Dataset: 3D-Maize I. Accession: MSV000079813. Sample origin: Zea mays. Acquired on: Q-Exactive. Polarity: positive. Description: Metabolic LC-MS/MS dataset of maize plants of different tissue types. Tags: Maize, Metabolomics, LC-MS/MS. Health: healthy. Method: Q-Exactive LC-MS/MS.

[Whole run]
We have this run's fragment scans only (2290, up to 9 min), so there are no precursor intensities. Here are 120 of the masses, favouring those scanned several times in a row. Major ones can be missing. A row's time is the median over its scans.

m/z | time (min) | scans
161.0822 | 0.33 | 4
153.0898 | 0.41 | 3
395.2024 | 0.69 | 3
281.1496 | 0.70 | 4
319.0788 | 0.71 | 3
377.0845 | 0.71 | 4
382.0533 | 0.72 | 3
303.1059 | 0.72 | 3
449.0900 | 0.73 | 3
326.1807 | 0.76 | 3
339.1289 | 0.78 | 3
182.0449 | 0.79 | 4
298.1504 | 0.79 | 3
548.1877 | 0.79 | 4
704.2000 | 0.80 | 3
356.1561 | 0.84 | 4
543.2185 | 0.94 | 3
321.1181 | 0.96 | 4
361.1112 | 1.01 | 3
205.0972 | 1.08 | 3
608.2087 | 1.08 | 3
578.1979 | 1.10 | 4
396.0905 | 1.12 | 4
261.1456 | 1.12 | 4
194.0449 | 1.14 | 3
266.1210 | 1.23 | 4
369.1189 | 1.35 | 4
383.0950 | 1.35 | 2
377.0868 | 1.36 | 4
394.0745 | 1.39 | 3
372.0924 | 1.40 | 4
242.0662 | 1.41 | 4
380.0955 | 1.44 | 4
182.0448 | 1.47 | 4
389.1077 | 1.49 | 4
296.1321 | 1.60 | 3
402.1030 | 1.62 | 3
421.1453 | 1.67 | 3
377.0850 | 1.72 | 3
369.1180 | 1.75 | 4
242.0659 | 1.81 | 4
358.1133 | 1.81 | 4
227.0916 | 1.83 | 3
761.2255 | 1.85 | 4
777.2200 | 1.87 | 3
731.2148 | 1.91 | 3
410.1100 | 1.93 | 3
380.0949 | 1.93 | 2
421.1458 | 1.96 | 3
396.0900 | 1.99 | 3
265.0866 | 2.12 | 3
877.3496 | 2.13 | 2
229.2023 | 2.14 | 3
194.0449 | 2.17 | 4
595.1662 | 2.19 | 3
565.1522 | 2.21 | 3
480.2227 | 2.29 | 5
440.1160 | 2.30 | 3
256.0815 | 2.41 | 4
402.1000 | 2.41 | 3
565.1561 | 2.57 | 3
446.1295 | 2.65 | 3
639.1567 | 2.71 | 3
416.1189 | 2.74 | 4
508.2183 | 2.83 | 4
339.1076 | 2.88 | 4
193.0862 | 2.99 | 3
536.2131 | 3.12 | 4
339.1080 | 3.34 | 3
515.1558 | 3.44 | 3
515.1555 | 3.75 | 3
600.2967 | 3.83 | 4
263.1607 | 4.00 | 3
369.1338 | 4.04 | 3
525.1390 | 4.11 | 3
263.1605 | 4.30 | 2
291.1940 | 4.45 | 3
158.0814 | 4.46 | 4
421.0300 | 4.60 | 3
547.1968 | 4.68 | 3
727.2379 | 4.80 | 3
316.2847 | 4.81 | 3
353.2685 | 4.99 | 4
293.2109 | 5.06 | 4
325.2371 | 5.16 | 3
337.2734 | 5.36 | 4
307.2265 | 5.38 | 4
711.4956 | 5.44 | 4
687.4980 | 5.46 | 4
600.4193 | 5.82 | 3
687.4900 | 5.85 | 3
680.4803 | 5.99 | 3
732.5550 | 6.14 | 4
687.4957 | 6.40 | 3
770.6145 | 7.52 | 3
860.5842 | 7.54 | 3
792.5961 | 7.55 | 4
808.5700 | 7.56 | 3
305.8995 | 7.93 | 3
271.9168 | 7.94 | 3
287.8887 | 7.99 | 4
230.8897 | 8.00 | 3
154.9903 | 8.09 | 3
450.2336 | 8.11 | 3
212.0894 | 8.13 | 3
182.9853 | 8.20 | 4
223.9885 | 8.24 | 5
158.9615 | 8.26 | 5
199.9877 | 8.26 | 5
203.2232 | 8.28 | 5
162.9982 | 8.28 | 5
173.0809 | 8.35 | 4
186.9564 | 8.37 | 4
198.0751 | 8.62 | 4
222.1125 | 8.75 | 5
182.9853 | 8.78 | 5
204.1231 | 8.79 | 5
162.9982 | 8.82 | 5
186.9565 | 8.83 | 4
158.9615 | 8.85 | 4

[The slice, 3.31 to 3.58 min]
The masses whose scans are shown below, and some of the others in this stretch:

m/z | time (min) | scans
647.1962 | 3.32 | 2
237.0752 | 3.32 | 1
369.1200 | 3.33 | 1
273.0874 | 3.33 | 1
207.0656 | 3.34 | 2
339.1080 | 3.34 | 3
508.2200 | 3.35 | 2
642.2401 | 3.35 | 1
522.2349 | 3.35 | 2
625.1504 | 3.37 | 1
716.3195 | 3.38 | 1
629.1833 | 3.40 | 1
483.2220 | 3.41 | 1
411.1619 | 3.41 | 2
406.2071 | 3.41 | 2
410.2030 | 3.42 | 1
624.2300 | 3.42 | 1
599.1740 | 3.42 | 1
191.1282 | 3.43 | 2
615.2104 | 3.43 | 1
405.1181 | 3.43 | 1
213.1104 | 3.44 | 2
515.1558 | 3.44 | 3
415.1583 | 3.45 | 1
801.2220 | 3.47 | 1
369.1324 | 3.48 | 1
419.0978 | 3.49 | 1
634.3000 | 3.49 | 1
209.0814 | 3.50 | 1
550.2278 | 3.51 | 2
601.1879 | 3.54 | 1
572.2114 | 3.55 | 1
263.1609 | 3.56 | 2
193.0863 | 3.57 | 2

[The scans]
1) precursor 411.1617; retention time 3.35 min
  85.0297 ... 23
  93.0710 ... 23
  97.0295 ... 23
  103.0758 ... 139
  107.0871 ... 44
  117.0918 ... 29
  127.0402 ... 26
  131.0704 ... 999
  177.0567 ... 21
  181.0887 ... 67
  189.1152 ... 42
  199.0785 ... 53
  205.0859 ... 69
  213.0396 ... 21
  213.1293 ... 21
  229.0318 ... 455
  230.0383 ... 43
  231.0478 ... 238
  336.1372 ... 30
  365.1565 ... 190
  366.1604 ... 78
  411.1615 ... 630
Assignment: C18H28NaO9+; most likely C18H28O9 as [M+Na]+. No structure assigned. This ion alone may not settle the call.
Assigned peaks: 411.1615: C18H28NaO9+ precursor | 231.0478: C7H12NaO7+ | 229.0318: C7H10NaO7+ | 205.0859: C12H13O3+ | 131.0704: C6H11O3+ | 103.0758: C5H11O2+

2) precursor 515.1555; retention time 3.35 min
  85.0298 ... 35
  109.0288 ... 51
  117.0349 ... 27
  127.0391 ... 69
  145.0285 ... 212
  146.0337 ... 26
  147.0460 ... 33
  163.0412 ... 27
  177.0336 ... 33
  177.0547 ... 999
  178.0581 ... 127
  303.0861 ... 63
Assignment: C26H27O11+; most likely C26H26O11 as [M+H]+. No structure assigned. Class: Cinnamic acids and derivatives.
Chance of each structure for C26H28O12 [M+H-H2O]+: COc1cc(C=CC(=O)OC2C(O)C(O)C(O)C(OC(=O)C=Cc3ccc(O)c(OC)c3)C2O)ccc1O (9%) | COc1cc(C=CC(=O)OC2C(O)C(O)C(OC(=O)C=Cc3ccc(O)c(OC)c3)C(O)C2O)ccc1O (6%) | other (85%)
Assigned peaks: 303.0861: C16H15O6+ | 177.0547: C10H9O3+ | 145.0285: C9H5O2+ | 127.0391: C6H7O3+ | 109.0288: C6H5O2+

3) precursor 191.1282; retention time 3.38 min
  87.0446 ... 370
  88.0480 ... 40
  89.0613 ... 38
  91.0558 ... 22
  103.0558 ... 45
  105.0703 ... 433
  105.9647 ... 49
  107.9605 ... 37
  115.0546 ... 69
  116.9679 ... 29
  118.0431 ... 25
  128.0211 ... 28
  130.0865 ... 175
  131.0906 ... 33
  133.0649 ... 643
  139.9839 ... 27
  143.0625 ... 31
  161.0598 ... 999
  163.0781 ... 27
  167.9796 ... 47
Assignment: C9H19O4+; most likely C9H18O4 as [M+H]+. No structure assigned. Some main peaks are unassigned, so the spectrum may be mixed.

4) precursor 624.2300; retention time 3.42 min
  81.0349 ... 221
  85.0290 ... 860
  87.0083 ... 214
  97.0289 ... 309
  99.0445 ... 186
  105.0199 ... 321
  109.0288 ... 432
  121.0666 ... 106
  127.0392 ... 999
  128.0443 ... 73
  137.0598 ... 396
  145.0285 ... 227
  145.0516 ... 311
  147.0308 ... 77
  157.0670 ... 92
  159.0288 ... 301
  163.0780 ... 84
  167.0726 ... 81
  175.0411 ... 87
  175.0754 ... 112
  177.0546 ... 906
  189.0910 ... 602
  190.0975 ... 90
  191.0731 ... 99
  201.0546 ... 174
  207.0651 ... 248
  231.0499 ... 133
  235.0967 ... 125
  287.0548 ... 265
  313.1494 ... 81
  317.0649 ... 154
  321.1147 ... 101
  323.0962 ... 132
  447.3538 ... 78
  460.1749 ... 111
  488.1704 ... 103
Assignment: Ion formula probably C29H38NO14+. This ion alone may not settle the call.
Assigned peaks: 488.1704: C28H26NO7+ | 323.0962: C22H13NO2+• | 321.1147: C23H15NO+• | 313.1494: C12H25O9+ | 287.0548: C15H11O6+ | 235.0967: C13H15O4+ | 231.0499: C9H11O7+ | 207.0651: C11H11O4+ | 201.0546: C12H9O3+ | 189.0910: C12H13O2+ | 177.0546: C10H9O3+ | 175.0754: C11H11O2+ | 159.0288: C6H7O5+ | 145.0516: C9H7NO+• | 145.0285: C9H5O2+ | 137.0598: C8H9O2+ | 127.0392: C6H7O3+ | 109.0288: C6H5O2+ | 99.0445: C5H7O2+ | 97.0289: C5H5O2+ | 87.0083: C3H3O3+ | 85.0290: C4H5O2+

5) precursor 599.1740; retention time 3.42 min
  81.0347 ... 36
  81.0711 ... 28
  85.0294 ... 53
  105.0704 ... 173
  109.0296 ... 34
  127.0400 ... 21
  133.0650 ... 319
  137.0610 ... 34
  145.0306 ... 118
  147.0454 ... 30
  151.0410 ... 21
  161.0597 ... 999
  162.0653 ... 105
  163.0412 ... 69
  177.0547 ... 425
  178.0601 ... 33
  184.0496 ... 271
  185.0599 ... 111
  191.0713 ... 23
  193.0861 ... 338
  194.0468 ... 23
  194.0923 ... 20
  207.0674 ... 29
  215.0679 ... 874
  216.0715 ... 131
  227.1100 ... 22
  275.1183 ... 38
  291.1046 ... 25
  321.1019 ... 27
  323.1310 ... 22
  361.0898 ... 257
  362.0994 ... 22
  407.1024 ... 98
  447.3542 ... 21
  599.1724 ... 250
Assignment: Ion formula probably C28H32NaO13+.
Assigned peaks: 599.1724: C28H32NaO13+ precursor | 361.0898: C16H18NaO8+ | 215.0679: C11H12NaO3+ | 193.0861: C11H13O3+ | 185.0599: C12H9O2+ | 184.0496: C10H9NaO2+• | 177.0547: C10H9O3+ | 161.0597: C10H9O2+ | 133.0650: C9H9O+ | 105.0704: C8H9+ | 85.0294: C4H5O2+

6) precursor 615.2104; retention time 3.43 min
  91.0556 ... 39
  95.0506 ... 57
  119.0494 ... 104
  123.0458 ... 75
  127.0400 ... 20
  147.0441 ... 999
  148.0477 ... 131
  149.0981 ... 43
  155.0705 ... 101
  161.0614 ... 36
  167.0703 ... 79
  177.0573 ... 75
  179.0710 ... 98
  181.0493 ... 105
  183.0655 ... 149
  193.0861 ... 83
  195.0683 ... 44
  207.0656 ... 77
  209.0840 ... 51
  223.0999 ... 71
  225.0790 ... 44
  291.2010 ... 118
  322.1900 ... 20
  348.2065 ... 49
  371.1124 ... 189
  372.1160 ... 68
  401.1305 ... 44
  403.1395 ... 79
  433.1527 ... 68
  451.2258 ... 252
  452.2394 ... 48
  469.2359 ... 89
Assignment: Ion formula probably C31H35O13+.
Assigned peaks: 403.1395: C21H23O8+ | 401.1305: C14H25O13+ | 371.1124: C20H19O7+ | 207.0656: C11H11O4+ | 193.0861: C11H13O3+ | 183.0655: C9H11O4+ | 181.0493: C9H9O4+ | 179.0710: C10H11O3+ | 167.0703: C9H11O3+ | 155.0705: C8H11O3+ | 147.0441: C9H7O2+ | 119.0494: C8H7O+

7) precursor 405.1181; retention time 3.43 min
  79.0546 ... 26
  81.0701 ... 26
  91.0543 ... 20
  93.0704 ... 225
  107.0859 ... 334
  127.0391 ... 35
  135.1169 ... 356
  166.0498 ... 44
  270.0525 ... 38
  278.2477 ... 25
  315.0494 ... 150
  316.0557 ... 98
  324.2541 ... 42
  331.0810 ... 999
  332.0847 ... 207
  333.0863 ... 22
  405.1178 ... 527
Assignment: Ion formula probably C20H21O9+.
Assigned peaks: 405.1178: C20H21O9+ precursor | 331.0810: C17H15O7+ loss of C3H6O2 | 135.1169: C10H15+ | 107.0859: C8H11+ | 93.0704: C7H9+

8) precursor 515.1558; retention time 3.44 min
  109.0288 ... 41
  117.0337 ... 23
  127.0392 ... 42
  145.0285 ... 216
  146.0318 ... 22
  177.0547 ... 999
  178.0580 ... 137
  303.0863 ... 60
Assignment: C26H27O11+; most likely C26H26O11 as [M+H]+. No structure assigned. Class: Cinnamic acids and derivatives.
Chance of each structure for C26H28O12 [M+H-H2O]+: COc1cc(C=CC(=O)OC2C(O)C(O)C(O)C(OC(=O)C=Cc3ccc(O)c(OC)c3)C2O)ccc1O (9%) | COc1cc(C=CC(=O)OC2C(O)C(O)C(OC(=O)C=Cc3ccc(O)c(OC)c3)C(O)C2O)ccc1O (6%) | other (85%)
Assigned peaks: 303.0863: C16H15O6+ | 177.0547: C10H9O3+ | 145.0285: C9H5O2+ | 127.0392: C6H7O3+ | 109.0288: C6H5O2+

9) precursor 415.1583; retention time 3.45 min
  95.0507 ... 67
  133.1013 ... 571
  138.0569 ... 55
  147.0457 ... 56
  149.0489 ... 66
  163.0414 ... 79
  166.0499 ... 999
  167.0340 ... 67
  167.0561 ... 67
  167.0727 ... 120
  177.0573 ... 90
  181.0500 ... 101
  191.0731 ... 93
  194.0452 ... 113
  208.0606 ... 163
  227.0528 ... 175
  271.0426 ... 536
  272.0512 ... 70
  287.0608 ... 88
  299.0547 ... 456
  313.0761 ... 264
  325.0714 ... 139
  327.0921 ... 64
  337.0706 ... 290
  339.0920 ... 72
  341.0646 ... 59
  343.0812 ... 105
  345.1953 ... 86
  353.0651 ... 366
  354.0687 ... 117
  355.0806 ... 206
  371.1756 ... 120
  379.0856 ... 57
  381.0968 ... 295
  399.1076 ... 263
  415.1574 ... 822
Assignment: Ion formula C17H28NaO10+; adduct and structure open. A better scan would help confirm this. Some main peaks are unassigned, so the spectrum may be mixed.

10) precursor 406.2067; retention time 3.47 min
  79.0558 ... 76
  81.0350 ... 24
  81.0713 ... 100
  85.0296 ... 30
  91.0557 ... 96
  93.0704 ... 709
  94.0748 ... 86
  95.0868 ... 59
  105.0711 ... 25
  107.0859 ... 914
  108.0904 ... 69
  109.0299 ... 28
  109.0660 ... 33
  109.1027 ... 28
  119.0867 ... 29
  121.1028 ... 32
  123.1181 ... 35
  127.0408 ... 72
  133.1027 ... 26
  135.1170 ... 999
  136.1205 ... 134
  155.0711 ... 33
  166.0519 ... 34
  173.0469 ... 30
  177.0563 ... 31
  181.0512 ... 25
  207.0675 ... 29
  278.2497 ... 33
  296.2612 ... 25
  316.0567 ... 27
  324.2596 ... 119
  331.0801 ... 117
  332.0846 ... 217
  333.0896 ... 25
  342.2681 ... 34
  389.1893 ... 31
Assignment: Appears at about the same time as scan 1, and together they fit one molecule, C18H28O9, as [M+Na]+ there and [M+NH4]+ here. The ion is then C18H32NO9+.
Assigned peaks: 135.1170: C10H15+ | 107.0859: C8H11+ | 95.0868: C7H11+ | 93.0704: C7H9+

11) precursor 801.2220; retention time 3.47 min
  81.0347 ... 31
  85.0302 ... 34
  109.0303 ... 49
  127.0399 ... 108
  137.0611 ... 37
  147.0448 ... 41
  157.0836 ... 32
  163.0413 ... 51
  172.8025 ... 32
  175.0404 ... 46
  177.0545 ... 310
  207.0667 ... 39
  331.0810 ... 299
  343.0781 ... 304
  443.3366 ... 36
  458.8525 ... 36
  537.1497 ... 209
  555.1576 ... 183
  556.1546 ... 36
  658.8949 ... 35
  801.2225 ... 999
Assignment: Ion formula probably C36H42NaO19+.
Chance of each structure for C36H42O19 [M+Na]+: Smilaside a, COc1cc(C=CC(=O)OCC2OC(CO)(OC3OC(COC(C)=O)C(OC(C)=O)C(O)C3O)C(OC(=O)C=Cc3ccc(O)c(OC)c3)C2O)ccc1O (34%) | other (66%)
Assigned peaks: 801.2225: C36H42NaO19+ precursor | 556.1546: C26H29NaO12+• | 555.1576: C21H31O17+ | 207.0667: C11H11O4+ | 177.0545: C10H9O3+ | 175.0404: C10H7O3+ | 157.0836: C6H14NaO3+ | 147.0448: C9H7O2+ | 137.0611: C8H9O2+ | 127.0399: C6H7O3+

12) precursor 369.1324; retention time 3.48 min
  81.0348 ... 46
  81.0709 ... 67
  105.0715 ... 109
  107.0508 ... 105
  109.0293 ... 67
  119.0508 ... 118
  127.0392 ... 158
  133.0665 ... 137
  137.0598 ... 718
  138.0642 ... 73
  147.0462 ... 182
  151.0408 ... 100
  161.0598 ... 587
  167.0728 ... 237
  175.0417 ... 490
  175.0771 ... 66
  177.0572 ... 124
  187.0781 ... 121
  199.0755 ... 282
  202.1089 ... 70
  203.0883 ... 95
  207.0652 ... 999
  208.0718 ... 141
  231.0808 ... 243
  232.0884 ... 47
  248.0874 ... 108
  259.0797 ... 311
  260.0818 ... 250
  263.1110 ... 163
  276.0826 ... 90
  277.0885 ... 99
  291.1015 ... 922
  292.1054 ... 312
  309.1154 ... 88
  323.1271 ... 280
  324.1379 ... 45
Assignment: Neutral losses: CH2O2 to 323.1271. Small ions: 127.0392 C6H7O3+, 109.0293 C6H5O2+.

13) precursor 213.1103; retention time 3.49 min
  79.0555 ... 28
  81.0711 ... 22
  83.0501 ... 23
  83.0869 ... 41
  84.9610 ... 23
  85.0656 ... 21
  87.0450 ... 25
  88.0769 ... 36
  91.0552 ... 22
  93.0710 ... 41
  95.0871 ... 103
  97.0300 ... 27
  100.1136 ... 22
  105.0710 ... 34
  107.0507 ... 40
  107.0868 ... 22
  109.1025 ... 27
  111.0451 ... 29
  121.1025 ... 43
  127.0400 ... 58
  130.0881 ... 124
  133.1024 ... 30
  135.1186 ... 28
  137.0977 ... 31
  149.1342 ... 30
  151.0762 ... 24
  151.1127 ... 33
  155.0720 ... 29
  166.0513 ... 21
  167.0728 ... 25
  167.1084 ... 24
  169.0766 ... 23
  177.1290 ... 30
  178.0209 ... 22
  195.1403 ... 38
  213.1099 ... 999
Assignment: Appears at about the same time as scan 3, and together they fit one molecule, C9H18O4, as [M+H]+ there and [M+Na]+ here. The ion is then C9H18NaO4+.

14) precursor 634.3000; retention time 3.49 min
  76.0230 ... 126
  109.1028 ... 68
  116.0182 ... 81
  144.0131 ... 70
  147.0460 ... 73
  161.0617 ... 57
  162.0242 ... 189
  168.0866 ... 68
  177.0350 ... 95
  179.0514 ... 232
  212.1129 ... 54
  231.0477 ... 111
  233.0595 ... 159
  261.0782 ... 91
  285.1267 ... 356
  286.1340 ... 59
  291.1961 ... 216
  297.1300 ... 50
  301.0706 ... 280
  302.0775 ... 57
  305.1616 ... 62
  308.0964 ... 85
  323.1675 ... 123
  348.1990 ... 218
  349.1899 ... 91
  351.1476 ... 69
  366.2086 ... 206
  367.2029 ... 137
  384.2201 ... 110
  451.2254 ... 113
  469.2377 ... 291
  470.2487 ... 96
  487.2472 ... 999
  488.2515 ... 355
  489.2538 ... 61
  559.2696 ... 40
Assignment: C28H48N3O11S+; most likely C28H47N3O11S as [M+H]+. No structure assigned.
Chance of each structure for C28H47N3O11S [M+H]+: CCCCCC(O)C=CC1C(SCC(NC(=O)CCC(N)C(=O)O)C(=O)NCC(=O)O)CC(O)C1CC(O)CCC(=O)O (in silico) (15%) | other (85%)
Assigned peaks: 470.2487: C26H36N3O3S+ | 469.2377: C23H37N2O6S+ | 451.2254: C26H31N2O5+ | 384.2201: C20H34NO4S+ | 351.1476: C15H27O7S+ | 348.1990: C20H30NO2S+ | 308.0964: C15H18NO4S+ | 305.1616: C14H25O7+ | 302.0775: C14H12N3O5+ | 297.1300: C10H21N2O8+ | 291.1961: C18H27O3+ | 286.1340: C19H16N3+ | 231.0477: C13H11O2S+ | 212.1129: C7H18NO6+ | 179.0514: C8H9N3S+• | 168.0866: C5H14NO5+ | 162.0242: C8H6N2S+•

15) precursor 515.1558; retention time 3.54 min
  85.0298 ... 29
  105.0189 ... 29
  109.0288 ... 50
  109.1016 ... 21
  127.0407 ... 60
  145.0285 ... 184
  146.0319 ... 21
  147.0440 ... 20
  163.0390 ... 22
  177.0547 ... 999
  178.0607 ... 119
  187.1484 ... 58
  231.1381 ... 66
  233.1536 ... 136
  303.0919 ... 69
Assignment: Ion formula probably C26H27O11+.
Chance of each structure for C26H28O12 [M+H-H2O]+: COc1cc(C=CC(=O)OC2C(O)C(O)C(O)C(OC(=O)C=Cc3ccc(O)c(OC)c3)C2O)ccc1O (9%) | COc1cc(C=CC(=O)OC2C(O)C(O)C(OC(=O)C=Cc3ccc(O)c(OC)c3)C(O)C2O)ccc1O (6%) | other (85%)
Assigned peaks: 233.1536: C15H21O2+ | 231.1381: C15H19O2+ | 187.1484: C14H19+ | 177.0547: C10H9O3+ | 145.0285: C9H5O2+ | 109.0288: C6H5O2+

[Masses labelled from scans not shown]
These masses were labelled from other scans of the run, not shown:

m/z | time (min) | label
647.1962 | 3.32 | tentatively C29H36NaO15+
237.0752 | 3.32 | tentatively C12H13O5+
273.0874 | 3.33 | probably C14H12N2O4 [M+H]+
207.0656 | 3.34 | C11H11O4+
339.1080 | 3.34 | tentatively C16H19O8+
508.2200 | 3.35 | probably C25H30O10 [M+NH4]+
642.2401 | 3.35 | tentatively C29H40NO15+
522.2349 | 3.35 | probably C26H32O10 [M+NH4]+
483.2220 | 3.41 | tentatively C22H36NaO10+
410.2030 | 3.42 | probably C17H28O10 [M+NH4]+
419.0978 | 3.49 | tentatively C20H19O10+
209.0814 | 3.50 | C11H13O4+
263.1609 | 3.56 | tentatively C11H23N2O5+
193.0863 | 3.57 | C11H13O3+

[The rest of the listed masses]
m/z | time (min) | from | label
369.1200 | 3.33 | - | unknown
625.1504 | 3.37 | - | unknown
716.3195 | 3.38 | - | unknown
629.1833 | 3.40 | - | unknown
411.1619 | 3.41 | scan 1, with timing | probably [M+Na]+ of the molecule that gives 406.2071 (C18H28O9)
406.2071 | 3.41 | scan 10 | probably C18H28O9 [M+NH4]+
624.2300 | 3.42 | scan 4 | tentatively C29H38NO14+
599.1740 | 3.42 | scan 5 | tentatively C28H32NaO13+
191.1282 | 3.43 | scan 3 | probably C9H18O4 [M+H]+ (the spectrum may be mixed)
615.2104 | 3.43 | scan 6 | tentatively C31H35O13+
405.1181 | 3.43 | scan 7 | tentatively C20H21O9+
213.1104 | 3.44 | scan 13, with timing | probably [M+Na]+ of the molecule that gives 191.1282 (C9H18O4)
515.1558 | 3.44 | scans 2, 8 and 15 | probably C26H26O11 [M+H]+
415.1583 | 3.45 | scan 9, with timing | probably [M+Na]+ of the molecule that gives 410.2030 (C17H28O10)
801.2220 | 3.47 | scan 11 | tentatively C36H42NaO19+
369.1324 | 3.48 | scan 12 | unknown
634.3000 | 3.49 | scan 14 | probably C28H47N3O11S [M+H]+
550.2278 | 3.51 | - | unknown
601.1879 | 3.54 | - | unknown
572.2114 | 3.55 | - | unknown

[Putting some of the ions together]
- At 3.41 min, 2 masses probably come from one molecule, C18H28O9: 406.2071 [M+NH4]+ and 411.1619 [M+Na]+.
- At 3.42 min, 2 masses probably come from one molecule, C17H28O10: 410.2030 [M+NH4]+ and 415.1583 [M+Na]+.
- At 3.43 min, 2 masses probably come from one molecule, C9H18O4: 191.1282 [M+H]+ and 213.1104 [M+Na]+.